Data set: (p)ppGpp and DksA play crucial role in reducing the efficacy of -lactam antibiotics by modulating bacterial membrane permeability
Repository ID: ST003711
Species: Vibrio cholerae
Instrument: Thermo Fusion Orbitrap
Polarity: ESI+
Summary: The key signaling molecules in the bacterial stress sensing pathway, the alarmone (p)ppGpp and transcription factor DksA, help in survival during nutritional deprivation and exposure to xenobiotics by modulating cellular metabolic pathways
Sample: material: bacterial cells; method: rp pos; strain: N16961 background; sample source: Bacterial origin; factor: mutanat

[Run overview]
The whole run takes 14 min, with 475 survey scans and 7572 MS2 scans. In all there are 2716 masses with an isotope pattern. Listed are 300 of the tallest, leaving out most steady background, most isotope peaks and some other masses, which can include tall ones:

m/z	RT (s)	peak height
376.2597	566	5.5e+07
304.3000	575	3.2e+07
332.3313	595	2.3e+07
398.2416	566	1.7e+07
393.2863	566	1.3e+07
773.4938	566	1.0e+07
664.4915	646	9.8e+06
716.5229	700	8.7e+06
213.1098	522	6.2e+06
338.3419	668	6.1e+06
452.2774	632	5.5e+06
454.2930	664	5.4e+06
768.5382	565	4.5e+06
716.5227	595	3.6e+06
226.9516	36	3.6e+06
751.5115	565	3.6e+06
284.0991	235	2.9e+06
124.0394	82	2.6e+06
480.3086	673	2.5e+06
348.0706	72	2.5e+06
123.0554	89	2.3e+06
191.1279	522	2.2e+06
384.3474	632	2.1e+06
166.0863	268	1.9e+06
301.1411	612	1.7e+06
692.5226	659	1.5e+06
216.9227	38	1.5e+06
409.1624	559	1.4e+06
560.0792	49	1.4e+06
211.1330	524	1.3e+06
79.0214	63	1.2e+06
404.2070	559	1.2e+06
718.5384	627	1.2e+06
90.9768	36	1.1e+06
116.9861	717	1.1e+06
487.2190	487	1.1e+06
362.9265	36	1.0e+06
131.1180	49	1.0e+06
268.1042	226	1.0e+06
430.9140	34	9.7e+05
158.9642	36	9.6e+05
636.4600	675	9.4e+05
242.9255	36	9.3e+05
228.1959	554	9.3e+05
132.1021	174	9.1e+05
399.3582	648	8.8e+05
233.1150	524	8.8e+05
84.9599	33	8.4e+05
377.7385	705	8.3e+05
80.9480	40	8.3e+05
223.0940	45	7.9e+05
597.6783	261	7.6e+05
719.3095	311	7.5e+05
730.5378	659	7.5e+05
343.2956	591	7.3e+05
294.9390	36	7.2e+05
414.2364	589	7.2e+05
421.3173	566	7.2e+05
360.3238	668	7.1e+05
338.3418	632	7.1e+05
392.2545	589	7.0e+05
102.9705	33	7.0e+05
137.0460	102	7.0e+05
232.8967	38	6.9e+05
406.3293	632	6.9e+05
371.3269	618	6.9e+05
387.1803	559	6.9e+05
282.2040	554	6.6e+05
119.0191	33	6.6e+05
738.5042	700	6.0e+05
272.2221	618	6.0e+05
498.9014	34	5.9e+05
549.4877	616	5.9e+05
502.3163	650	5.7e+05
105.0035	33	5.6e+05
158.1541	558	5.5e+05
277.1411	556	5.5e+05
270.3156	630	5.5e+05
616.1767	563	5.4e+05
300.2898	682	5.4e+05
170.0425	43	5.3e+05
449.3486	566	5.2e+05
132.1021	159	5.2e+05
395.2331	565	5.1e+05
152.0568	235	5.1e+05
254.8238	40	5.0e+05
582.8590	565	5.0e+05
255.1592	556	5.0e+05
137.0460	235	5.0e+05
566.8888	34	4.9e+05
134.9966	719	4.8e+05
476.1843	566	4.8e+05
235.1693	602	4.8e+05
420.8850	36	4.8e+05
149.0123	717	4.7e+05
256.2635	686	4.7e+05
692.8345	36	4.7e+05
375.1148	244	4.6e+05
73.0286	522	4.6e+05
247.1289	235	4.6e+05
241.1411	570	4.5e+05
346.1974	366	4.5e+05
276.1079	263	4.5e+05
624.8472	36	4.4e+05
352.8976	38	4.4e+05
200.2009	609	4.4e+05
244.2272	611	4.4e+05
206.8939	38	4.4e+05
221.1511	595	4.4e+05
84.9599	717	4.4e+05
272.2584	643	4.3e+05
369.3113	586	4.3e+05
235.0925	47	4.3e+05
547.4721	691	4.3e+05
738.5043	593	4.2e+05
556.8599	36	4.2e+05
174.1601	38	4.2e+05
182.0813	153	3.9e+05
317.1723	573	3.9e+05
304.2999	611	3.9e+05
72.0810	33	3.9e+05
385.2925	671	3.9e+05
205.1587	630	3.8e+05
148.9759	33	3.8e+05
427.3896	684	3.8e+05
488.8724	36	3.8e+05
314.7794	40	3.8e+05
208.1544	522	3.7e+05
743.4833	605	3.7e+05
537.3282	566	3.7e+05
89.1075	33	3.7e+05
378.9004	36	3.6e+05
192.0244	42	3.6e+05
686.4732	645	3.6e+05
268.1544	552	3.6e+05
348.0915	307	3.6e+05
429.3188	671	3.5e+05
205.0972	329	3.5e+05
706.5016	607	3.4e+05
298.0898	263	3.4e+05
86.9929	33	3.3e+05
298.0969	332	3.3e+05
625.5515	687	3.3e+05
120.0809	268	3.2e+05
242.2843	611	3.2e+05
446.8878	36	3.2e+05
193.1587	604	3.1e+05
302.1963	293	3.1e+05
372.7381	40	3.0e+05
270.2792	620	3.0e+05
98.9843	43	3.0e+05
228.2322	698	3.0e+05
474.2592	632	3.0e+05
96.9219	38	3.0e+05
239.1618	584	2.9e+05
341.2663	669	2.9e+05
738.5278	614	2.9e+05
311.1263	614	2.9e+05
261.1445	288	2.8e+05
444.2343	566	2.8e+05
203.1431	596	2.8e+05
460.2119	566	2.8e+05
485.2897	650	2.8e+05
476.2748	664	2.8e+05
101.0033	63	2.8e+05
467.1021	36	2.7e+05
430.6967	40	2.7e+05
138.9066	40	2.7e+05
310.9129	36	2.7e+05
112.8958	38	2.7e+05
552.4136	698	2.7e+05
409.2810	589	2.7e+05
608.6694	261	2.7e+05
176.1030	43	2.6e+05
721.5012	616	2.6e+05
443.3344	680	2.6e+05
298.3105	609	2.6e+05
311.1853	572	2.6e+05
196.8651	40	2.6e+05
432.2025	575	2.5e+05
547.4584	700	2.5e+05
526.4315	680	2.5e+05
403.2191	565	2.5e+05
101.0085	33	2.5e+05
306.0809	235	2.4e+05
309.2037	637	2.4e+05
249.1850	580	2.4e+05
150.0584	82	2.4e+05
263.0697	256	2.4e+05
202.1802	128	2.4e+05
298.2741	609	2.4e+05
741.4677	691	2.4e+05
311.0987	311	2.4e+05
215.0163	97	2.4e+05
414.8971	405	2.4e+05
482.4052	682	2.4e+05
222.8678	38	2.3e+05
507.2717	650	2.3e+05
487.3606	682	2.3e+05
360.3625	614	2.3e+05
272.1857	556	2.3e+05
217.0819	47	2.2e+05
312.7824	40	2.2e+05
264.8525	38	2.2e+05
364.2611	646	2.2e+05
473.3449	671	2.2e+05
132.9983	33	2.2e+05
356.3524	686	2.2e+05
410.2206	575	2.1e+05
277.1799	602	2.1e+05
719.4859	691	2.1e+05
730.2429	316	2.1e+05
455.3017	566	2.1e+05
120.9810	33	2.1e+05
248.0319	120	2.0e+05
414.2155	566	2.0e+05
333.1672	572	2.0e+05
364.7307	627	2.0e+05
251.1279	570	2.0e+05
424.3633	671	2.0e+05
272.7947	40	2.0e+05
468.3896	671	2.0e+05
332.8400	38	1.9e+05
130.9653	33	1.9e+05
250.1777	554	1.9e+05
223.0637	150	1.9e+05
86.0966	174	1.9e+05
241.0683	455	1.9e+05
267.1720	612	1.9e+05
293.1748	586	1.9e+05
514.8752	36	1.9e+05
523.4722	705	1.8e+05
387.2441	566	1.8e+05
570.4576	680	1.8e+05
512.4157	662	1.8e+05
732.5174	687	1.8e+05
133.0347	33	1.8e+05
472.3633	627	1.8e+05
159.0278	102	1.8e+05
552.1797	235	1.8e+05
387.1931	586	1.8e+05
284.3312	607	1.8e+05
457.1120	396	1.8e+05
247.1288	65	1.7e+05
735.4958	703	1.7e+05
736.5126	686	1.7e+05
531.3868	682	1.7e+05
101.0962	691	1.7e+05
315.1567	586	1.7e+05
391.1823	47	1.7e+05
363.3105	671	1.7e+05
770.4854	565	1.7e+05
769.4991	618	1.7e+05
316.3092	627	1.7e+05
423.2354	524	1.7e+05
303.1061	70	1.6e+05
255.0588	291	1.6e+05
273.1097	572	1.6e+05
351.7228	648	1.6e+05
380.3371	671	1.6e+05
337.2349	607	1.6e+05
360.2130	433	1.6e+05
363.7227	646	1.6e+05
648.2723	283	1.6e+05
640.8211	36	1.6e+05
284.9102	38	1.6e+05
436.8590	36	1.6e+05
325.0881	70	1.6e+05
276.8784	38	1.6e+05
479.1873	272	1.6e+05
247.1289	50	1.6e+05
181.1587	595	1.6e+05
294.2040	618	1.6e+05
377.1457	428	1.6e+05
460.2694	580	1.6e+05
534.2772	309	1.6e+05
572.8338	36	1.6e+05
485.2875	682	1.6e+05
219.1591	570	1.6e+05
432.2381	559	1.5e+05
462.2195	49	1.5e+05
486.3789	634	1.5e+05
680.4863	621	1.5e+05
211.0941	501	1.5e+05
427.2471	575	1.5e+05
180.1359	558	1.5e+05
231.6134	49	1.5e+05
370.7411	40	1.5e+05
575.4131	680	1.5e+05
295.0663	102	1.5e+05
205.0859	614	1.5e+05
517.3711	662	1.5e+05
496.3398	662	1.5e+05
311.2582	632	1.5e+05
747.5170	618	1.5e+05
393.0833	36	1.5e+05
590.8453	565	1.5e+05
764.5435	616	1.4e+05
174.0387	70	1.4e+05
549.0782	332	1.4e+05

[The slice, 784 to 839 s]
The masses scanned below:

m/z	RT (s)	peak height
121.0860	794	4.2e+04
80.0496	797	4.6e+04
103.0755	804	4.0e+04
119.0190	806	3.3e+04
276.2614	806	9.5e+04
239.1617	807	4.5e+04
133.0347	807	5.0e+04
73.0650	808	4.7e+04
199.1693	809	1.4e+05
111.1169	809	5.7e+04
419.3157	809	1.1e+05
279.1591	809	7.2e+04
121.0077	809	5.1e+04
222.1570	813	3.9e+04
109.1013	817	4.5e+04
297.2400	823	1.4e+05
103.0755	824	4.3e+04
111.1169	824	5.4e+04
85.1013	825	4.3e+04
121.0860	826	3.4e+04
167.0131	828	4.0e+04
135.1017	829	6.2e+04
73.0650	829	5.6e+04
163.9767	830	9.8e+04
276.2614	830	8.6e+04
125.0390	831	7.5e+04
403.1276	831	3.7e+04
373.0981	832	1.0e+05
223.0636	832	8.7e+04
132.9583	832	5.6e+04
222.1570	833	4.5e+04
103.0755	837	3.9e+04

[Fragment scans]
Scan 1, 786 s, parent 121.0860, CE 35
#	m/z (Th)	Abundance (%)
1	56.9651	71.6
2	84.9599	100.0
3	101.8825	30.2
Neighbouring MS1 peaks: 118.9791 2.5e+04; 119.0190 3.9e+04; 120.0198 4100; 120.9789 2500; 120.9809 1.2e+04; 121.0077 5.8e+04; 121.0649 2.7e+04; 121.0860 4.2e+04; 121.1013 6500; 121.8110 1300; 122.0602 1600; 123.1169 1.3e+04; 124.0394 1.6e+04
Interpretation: Best ion formula, uncertain: C5H13O3+. Some main peaks are unassigned, so the spectrum may be mixed. The spectrum may be mixed.

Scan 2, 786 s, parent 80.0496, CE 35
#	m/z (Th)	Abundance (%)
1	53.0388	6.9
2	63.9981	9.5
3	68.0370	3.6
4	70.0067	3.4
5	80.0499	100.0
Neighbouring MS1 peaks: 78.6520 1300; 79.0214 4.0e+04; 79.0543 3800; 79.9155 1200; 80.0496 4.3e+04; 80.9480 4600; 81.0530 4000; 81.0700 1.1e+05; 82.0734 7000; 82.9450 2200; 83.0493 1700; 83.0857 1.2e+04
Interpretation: Best ion formula, uncertain: C5H6N+.

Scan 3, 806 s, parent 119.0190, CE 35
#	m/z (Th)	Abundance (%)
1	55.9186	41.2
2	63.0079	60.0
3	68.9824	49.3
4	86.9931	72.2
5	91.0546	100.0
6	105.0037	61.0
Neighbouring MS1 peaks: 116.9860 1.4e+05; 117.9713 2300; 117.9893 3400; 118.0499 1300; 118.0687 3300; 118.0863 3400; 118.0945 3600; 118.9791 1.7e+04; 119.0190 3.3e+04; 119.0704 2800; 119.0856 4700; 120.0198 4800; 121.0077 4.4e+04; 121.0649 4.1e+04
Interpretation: Reads as magnesium adduct ion (MgC2H7O4+). A better scan would help confirm this.

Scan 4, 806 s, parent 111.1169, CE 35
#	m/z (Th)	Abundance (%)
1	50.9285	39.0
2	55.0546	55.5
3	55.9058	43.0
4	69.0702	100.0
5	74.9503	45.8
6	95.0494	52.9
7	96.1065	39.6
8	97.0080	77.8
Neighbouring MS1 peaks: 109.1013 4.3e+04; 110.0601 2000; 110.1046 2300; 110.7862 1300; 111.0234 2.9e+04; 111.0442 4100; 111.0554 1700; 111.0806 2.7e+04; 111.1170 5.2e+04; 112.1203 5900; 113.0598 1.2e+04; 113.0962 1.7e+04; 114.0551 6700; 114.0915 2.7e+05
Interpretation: The ion is C8H15+. Some main peaks are unassigned, so the spectrum may be mixed. The spectrum may be mixed.

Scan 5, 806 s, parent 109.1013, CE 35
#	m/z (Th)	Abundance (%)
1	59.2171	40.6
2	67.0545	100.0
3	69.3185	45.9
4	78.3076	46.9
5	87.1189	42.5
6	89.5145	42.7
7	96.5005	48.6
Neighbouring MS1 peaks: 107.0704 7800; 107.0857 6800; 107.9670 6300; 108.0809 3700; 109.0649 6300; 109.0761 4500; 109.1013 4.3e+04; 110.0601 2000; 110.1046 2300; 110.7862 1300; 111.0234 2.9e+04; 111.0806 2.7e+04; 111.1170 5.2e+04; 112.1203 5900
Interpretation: The ion is C8H13+. A better scan would help confirm this. Some main peaks are unassigned, so the spectrum may be mixed.

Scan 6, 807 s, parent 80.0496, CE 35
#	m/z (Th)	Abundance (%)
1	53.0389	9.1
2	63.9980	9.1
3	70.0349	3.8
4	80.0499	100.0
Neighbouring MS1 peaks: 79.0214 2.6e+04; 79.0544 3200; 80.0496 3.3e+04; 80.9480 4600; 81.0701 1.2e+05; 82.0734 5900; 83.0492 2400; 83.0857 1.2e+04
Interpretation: The ion is C5H6N+.

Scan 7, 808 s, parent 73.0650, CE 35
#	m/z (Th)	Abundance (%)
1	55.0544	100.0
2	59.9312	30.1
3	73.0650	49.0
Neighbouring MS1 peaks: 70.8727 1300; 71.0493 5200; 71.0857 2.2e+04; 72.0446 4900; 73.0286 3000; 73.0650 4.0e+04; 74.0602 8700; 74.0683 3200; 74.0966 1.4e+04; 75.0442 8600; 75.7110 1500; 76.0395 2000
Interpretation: The ion is C4H9O+.
Peaks:
- m/z 73.0650 precursor
- m/z 55.0544 C4H7+ (H2O lost)
Ranked candidates for C4H8O [M+H]+:
- 2-methylpropanal, CC(C)C=O 14%
- Butanone, CCC(C)=O 7%
- Butanal, CCCC=O 3%
- none of these 76%

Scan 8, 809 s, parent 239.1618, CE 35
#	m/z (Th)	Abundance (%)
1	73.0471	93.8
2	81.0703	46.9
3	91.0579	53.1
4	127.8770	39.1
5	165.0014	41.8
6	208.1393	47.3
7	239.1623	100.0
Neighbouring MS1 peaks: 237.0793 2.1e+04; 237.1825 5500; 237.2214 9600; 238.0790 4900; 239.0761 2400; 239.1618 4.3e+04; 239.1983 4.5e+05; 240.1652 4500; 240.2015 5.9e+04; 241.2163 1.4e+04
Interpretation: Reads as siloxane background ion. A better scan would help confirm this. The spectrum may be mixed.

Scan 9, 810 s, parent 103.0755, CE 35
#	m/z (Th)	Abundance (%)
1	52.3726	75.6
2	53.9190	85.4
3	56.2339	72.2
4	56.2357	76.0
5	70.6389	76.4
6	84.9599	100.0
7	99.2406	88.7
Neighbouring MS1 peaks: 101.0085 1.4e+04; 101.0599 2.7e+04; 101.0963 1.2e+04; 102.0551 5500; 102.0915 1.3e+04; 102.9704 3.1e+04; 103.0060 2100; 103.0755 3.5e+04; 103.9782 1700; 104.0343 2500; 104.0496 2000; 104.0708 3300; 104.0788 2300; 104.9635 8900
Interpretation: Best ion formula, uncertain: C5H11O2+. A better scan would help confirm this. Some main peaks are unassigned, so the spectrum may be mixed.

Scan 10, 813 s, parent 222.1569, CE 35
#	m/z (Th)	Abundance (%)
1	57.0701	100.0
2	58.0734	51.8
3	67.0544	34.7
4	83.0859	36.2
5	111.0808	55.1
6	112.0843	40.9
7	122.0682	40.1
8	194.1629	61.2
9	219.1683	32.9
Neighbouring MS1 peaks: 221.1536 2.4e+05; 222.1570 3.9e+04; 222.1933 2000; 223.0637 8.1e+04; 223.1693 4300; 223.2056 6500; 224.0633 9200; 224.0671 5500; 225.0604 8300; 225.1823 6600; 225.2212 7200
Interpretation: The ion is C14H21O2+. The selected precursor is its M+1 isotope peak.

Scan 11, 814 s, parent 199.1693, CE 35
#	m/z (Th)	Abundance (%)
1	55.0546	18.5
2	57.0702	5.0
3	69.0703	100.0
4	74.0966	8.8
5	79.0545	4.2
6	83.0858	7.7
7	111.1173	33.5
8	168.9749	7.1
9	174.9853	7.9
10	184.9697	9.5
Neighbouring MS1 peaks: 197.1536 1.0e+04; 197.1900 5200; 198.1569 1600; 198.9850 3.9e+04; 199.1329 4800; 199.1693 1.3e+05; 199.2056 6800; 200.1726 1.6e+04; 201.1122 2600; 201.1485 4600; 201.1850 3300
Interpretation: Ion C12H23O2+, likely [M+H]+ of C12H22O2; structure open.
Peaks:
- m/z 111.1173 C8H15+ (C4H8O2 lost)
- m/z 83.0858 C6H11+
- m/z 79.0545 C6H7+
- m/z 69.0703 C5H9+
- m/z 57.0702 C4H9+
- m/z 55.0546 C4H7+

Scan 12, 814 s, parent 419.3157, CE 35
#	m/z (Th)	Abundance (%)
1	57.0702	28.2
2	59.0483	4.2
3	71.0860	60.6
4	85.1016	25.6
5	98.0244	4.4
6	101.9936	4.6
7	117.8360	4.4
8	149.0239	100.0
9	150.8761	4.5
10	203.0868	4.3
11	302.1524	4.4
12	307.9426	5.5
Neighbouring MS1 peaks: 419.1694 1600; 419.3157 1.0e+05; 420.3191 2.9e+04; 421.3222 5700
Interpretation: Formula candidates: C26H43O4+ 0.89. If right, neutral C26H42O4, [M+H]+. Under C26H43O4+: assigned ions: 149.0239 C8H5O3+, 85.1016 C6H13+, 71.0860 C5H11+, 57.0702 C4H9+. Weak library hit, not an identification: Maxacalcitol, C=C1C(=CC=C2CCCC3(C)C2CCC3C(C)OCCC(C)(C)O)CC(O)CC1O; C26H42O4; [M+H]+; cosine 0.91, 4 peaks.

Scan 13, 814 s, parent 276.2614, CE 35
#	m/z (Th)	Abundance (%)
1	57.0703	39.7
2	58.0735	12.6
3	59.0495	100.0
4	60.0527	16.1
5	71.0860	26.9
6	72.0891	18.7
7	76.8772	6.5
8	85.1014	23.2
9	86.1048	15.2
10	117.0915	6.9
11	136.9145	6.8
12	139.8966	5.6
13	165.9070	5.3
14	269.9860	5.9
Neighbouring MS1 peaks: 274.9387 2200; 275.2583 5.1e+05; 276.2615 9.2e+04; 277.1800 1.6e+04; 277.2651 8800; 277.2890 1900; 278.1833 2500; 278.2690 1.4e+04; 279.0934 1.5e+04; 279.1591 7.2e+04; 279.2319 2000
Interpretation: Ion C16H35O3+, likely [M+H]+ of C16H34O3; structure open. The selected precursor is its M+1 isotope peak.

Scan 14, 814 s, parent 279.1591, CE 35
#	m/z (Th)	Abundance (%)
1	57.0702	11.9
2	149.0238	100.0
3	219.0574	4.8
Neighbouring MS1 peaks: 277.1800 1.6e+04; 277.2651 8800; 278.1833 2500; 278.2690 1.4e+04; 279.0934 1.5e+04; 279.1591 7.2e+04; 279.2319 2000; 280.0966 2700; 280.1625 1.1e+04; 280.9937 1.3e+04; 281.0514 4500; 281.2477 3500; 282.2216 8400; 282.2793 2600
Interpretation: Likely Dibutyl phthalate, CCCCOC(=O)c1ccccc1C(=O)OCCCC or a close isomer (C16H22O4, [M+H]+).
Peaks:
- m/z 149.0238 C8H5O3+
- m/z 57.0702 C4H9+

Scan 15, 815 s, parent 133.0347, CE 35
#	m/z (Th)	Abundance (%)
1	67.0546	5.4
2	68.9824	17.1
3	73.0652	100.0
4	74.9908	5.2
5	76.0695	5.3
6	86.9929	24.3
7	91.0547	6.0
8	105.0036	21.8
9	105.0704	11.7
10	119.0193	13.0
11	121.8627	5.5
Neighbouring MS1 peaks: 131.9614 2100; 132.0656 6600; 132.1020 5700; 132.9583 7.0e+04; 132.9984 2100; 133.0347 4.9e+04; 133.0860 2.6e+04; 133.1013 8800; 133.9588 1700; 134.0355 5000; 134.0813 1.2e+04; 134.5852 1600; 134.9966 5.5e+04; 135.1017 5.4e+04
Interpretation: Reads as magnesium adduct ion (MgC3H9O4+). The spectrum may be mixed.

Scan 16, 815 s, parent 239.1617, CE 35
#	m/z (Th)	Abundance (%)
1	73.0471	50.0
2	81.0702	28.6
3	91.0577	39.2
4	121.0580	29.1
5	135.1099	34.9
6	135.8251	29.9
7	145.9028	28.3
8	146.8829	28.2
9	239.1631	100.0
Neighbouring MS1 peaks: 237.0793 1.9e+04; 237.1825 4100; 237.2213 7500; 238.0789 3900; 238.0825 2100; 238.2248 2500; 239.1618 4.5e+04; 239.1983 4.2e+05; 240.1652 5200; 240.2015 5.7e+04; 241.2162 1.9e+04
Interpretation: Reads as siloxane background ion. A better scan would help confirm this. The spectrum may be mixed.

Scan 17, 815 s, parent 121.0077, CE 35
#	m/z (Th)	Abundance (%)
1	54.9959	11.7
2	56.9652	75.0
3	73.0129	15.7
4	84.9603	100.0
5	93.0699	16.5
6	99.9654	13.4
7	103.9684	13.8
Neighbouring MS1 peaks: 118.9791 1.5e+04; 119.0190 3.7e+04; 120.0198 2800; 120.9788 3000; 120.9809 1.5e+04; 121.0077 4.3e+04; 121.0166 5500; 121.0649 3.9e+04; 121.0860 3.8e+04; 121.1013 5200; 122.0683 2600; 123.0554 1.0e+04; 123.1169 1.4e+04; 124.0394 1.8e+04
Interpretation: Reads as calcium adduct ion (CaC4H5N2+). A better scan would help confirm this. The spectrum may be mixed.

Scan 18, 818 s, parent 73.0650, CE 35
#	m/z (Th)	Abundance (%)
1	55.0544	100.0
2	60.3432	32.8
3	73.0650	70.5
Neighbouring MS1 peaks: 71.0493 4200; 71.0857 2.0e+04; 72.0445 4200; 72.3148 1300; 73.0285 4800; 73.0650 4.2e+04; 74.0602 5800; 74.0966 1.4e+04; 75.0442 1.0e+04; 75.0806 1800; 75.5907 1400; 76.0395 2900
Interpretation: Ion C4H9O+, likely [M+H]+ of C4H8O; structure open. A better scan would help confirm this.
Peaks:
- m/z 73.0650 precursor
- m/z 55.0544 C4H7+ (H2O lost)
Ranked candidates for C4H8O [M+H]+:
- 2-methylpropanal, CC(C)C=O 24%
- Butanone, CCC(C)=O 8%
- Cyclobutanol, OC1CCC1 6%
- Butanal, CCCC=O 6%
- Tetrahydrofuran, C1CCOC1 4%
- none of these 52%

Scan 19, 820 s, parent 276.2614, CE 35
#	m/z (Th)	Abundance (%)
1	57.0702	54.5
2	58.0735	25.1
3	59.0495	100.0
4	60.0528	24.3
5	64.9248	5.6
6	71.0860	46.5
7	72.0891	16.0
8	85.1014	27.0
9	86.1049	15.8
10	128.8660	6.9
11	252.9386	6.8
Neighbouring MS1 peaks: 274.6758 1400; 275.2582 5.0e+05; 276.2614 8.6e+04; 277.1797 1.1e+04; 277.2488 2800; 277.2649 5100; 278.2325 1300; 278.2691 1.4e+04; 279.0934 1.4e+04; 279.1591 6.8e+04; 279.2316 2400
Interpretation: Ion C16H35O3+, likely [M+H]+ of C16H34O3; structure open. The selected precursor is its M+1 isotope peak.

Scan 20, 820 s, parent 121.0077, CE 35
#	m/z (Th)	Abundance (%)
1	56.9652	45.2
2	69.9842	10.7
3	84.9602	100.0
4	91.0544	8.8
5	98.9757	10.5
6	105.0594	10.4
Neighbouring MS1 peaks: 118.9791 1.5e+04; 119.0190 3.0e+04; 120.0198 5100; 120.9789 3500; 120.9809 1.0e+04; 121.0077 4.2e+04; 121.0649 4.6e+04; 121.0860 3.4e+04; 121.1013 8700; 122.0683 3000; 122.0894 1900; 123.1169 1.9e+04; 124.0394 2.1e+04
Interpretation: Reads as calcium adduct ion (CaC4H5N2+). A better scan would help confirm this. The spectrum may be mixed.

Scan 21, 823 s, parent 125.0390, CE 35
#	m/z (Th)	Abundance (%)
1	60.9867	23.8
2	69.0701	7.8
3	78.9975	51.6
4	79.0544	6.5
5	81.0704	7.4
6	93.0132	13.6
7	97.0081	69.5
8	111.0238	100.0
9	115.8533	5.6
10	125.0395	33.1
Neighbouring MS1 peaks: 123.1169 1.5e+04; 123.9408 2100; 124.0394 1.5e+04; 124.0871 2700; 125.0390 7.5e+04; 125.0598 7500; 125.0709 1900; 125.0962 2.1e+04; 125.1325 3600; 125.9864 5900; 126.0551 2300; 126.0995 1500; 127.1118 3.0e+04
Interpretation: Reads as aluminium adduct ion (AlC2H10O4+).

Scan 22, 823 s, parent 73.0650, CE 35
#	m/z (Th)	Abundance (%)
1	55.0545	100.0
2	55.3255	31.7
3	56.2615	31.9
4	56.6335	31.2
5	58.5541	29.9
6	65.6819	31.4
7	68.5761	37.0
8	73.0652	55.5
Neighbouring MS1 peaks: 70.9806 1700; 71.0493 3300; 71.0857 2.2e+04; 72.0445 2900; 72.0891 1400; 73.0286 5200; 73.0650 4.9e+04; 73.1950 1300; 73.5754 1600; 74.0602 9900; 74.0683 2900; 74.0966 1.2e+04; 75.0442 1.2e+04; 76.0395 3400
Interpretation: The ion is C4H9O+. A better scan would help confirm this. Some main peaks are unassigned, so the spectrum may be mixed.

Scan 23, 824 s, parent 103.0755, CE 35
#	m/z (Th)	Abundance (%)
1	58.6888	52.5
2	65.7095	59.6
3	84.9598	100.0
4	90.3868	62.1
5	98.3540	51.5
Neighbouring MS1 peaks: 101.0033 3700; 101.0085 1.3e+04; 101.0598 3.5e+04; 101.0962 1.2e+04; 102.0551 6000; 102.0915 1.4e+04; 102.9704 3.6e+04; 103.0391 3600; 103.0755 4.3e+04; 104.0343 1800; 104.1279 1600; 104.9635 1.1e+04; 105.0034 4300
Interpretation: Best ion formula, uncertain: C5H11O2+. A better scan would help confirm this. Some main peaks are unassigned, so the spectrum may be mixed.

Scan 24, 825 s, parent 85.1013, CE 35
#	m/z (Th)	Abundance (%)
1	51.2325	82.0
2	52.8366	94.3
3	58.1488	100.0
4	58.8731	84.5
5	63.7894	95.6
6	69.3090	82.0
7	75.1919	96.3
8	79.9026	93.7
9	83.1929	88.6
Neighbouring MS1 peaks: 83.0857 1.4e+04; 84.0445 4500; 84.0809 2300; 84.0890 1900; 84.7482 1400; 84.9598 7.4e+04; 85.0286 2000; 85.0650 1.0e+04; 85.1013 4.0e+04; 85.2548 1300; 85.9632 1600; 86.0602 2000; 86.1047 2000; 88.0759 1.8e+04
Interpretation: Best ion formula, uncertain: C6H13+. A better scan would help confirm this. Some main peaks are unassigned, so the spectrum may be mixed. The spectrum may be mixed.

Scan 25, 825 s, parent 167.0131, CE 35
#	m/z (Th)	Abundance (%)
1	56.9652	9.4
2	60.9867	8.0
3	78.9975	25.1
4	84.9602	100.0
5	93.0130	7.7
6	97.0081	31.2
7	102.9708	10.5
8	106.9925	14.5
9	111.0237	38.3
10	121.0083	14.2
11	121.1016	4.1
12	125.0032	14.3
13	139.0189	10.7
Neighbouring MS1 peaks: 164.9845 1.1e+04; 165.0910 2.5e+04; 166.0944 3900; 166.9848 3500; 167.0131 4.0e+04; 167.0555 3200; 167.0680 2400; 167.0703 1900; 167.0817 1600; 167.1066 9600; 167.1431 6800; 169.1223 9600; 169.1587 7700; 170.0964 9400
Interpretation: Reads as calcium adduct ion (CaC5H7N2O2+).

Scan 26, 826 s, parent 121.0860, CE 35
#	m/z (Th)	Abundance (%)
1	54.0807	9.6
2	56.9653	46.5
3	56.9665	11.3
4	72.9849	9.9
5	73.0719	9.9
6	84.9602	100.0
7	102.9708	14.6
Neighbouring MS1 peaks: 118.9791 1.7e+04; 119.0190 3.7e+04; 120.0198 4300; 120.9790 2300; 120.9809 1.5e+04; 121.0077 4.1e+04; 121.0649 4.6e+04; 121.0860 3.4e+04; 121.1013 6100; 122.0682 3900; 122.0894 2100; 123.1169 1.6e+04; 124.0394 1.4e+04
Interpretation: Best ion formula, uncertain: C5H13O3+. A better scan would help confirm this. Some main peaks are unassigned, so the spectrum may be mixed. The spectrum may be mixed.

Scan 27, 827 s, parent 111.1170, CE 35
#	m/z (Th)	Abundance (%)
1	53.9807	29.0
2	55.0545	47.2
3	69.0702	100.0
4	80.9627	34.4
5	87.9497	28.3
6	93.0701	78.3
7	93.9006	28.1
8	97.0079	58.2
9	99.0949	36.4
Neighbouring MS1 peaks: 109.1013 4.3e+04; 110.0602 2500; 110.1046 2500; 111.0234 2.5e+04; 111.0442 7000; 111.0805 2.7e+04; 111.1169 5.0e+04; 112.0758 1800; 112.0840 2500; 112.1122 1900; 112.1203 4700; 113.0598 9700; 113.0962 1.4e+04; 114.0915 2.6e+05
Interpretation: The ion is C8H15+. A better scan would help confirm this. The spectrum may be mixed.

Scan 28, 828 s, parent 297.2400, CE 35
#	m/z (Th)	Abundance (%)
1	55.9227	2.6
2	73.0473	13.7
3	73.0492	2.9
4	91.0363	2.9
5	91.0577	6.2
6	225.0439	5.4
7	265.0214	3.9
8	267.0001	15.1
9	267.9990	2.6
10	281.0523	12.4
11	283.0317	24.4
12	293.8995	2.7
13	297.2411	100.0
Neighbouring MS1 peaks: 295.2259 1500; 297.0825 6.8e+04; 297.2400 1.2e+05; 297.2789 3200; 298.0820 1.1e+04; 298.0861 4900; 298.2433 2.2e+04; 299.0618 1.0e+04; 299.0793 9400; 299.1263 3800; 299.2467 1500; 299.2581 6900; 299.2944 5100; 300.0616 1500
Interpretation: The ion is C16H34NaO3+. Another ion of the same compound would help confirm this.

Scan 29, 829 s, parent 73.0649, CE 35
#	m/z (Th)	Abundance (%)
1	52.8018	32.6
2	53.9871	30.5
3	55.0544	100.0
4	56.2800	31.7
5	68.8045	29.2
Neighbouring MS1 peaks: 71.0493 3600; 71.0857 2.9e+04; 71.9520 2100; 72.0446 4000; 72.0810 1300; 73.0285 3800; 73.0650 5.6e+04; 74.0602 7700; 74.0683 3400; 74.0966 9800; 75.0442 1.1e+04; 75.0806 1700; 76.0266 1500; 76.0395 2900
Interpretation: The ion is C4H9O+. A better scan would help confirm this. Some main peaks are unassigned, so the spectrum may be mixed.

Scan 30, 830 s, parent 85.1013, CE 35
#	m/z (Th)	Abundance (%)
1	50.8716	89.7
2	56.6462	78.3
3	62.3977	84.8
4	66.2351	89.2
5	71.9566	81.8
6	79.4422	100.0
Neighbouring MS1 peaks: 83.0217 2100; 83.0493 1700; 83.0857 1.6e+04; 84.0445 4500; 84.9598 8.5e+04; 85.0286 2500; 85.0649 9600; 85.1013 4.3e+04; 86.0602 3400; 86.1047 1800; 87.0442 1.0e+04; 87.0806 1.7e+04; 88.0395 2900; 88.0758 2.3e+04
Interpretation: Best ion formula, uncertain: C6H13+. A better scan would help confirm this. Some main peaks are unassigned, so the spectrum may be mixed. The spectrum may be mixed.

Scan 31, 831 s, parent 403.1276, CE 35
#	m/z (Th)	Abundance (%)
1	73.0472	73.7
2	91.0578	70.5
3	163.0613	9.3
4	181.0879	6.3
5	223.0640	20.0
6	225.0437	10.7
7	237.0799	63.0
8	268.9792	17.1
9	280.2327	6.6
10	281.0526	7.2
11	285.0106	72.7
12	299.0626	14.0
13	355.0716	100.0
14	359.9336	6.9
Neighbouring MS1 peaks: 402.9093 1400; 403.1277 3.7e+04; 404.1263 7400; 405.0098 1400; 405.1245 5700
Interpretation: Reads as siloxane background ion.

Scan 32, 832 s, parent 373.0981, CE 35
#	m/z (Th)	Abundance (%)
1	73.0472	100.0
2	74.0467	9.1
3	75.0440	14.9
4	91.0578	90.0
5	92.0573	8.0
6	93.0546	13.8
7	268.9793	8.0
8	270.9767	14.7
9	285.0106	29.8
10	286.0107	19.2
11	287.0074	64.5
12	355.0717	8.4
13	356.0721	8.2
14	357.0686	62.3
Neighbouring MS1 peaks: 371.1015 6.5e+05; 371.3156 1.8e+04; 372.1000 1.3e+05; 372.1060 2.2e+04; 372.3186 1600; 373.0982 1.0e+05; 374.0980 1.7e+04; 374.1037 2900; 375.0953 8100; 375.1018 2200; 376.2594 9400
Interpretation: Reads as siloxane background ion.

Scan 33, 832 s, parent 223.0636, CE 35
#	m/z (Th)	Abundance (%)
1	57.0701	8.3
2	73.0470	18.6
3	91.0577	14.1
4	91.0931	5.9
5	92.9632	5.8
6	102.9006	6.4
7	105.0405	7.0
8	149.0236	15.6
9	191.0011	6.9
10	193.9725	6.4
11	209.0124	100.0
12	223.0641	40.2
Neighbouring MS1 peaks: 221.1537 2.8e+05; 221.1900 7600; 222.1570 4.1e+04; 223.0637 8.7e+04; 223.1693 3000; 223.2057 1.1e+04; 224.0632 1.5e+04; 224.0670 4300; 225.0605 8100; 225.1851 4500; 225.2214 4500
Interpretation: Reads as metal adduct ion.

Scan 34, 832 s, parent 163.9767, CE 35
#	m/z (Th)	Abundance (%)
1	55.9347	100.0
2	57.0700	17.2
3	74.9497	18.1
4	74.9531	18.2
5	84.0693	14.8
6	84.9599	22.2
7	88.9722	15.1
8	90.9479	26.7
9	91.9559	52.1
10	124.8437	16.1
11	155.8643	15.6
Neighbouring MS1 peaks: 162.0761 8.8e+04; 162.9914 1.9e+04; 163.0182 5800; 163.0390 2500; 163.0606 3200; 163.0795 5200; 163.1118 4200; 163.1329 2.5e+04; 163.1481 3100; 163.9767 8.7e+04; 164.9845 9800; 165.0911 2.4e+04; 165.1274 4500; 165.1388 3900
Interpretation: Reads as inorganic or metal-containing ion.

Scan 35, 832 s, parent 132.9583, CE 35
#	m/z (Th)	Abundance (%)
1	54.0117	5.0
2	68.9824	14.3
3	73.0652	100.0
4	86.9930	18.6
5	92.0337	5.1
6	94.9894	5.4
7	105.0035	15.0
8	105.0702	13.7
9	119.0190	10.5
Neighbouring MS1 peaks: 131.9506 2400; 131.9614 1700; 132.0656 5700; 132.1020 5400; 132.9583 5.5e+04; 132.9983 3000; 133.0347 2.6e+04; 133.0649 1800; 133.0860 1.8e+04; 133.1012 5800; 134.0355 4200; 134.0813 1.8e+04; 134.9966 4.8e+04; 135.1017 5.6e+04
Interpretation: No confident formula. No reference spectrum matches. The spectrum may be mixed.

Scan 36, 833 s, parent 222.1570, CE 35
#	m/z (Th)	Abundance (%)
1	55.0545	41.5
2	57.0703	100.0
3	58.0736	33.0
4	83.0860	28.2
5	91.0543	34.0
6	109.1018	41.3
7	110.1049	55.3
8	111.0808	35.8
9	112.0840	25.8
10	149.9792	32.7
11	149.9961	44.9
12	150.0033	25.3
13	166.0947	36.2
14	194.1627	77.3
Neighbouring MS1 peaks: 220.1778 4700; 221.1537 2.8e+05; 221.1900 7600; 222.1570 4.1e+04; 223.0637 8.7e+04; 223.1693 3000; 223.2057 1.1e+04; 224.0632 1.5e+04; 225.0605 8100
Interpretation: The ion is C14H21O2+. The selected precursor is its M+1 isotope peak.

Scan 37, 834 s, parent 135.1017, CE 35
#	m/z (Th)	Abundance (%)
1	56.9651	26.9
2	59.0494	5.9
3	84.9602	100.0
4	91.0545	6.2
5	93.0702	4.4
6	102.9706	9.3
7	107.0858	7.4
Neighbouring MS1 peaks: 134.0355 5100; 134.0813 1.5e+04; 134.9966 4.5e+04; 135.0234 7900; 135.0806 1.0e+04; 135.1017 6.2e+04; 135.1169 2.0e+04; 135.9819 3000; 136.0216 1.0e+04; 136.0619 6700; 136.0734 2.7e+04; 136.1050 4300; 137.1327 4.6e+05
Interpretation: Best ion formula, uncertain: C6H15O3+. Some main peaks are unassigned, so the spectrum may be mixed. The spectrum may be mixed.

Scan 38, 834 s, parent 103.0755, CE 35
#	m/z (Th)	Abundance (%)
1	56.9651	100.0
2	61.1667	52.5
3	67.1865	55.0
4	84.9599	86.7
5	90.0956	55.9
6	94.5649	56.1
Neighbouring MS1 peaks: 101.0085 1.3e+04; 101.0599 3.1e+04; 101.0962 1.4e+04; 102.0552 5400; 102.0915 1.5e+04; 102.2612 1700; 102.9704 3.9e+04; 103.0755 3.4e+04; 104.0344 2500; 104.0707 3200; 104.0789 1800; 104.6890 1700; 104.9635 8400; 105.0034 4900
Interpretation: Best ion formula, uncertain: C5H11O2+. A better scan would help confirm this. Some main peaks are unassigned, so the spectrum may be mixed. The spectrum may be mixed.

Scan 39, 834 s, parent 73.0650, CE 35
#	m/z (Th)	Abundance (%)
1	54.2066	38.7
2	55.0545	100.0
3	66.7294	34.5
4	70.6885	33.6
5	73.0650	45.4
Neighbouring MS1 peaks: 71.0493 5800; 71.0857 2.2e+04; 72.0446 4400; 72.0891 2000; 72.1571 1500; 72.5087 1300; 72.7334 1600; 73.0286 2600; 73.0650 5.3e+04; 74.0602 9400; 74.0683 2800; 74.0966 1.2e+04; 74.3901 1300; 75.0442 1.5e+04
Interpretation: The ion is C4H9O+. A better scan would help confirm this.

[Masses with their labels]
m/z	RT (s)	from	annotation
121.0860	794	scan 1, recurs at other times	tentatively C5H13O3+ (the spectrum may be mixed) (perhaps background, or a peak's tail)
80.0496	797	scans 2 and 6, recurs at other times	tentatively C5H6N+ (perhaps background, or a peak's tail)
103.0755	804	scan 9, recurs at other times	tentatively C5H11O2+ (the spectrum may be mixed) (perhaps background, or a peak's tail)
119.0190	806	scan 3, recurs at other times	probably a magnesium adduct ion (perhaps background, or a peak's tail)
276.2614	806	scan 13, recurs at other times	perhaps an isotope peak of C16H35O3+ (perhaps background, or a peak's tail)
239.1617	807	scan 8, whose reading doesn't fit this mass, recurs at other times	unlabelled (perhaps background, or a peak's tail)
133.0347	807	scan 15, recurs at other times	probably a magnesium adduct ion (perhaps background, or a peak's tail)
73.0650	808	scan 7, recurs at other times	C4H9O+ (perhaps background, or a peak's tail)
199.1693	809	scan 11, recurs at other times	probably C12H22O2 [M+H]+ (perhaps background, or a peak's tail)
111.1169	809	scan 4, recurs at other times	probably C8H15+ (the spectrum may be mixed) (perhaps background, or a peak's tail)
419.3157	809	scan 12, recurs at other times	unlabelled (perhaps background, or a peak's tail)
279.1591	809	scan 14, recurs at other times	likely Dibutyl phthalate or an isomer, C16H22O4 [M+H]+, usually a lab contaminant (perhaps background, or a peak's tail)
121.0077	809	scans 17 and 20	probably a calcium adduct ion
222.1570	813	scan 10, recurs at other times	perhaps an isotope peak of C14H21O2+ (perhaps background, or a peak's tail)
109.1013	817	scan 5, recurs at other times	probably C8H13+ (the spectrum may be mixed) (perhaps background, or a peak's tail)
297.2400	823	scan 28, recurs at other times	probably C16H34NaO3+ (perhaps background, or a peak's tail)
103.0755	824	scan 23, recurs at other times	tentatively C5H11O2+ (the spectrum may be mixed) (perhaps background, or a peak's tail)
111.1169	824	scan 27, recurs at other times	probably C8H15+ (the spectrum may be mixed) (perhaps background, or a peak's tail)
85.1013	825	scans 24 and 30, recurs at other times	tentatively C6H13+ (the spectrum may be mixed) (perhaps background, or a peak's tail)
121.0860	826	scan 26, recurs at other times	tentatively C5H13O3+ (the spectrum may be mixed) (perhaps background, or a peak's tail)
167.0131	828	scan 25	probably a calcium adduct ion
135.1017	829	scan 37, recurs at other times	tentatively C6H15O3+ (the spectrum may be mixed) (perhaps background, or a peak's tail)
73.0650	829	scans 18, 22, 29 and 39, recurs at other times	probably C4H8O [M+H]+ (perhaps background, or a peak's tail)
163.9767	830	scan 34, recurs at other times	probably an inorganic or metal-containing ion (perhaps background, or a peak's tail)
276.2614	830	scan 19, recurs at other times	perhaps an isotope peak of C16H35O3+ (perhaps background, or a peak's tail)
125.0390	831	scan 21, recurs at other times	probably an aluminium adduct ion (perhaps background, or a peak's tail)
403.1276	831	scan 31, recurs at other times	probably a siloxane background ion (perhaps background, or a peak's tail)
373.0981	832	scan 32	probably a siloxane background ion
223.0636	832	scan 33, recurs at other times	probably a metal adduct ion (perhaps background, or a peak's tail)
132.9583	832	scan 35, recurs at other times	unlabelled (perhaps background, or a peak's tail)
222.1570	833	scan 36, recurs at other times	perhaps an isotope peak of C14H21O2+ (perhaps background, or a peak's tail)
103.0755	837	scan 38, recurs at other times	tentatively C5H11O2+ (the spectrum may be mixed) (perhaps background, or a peak's tail)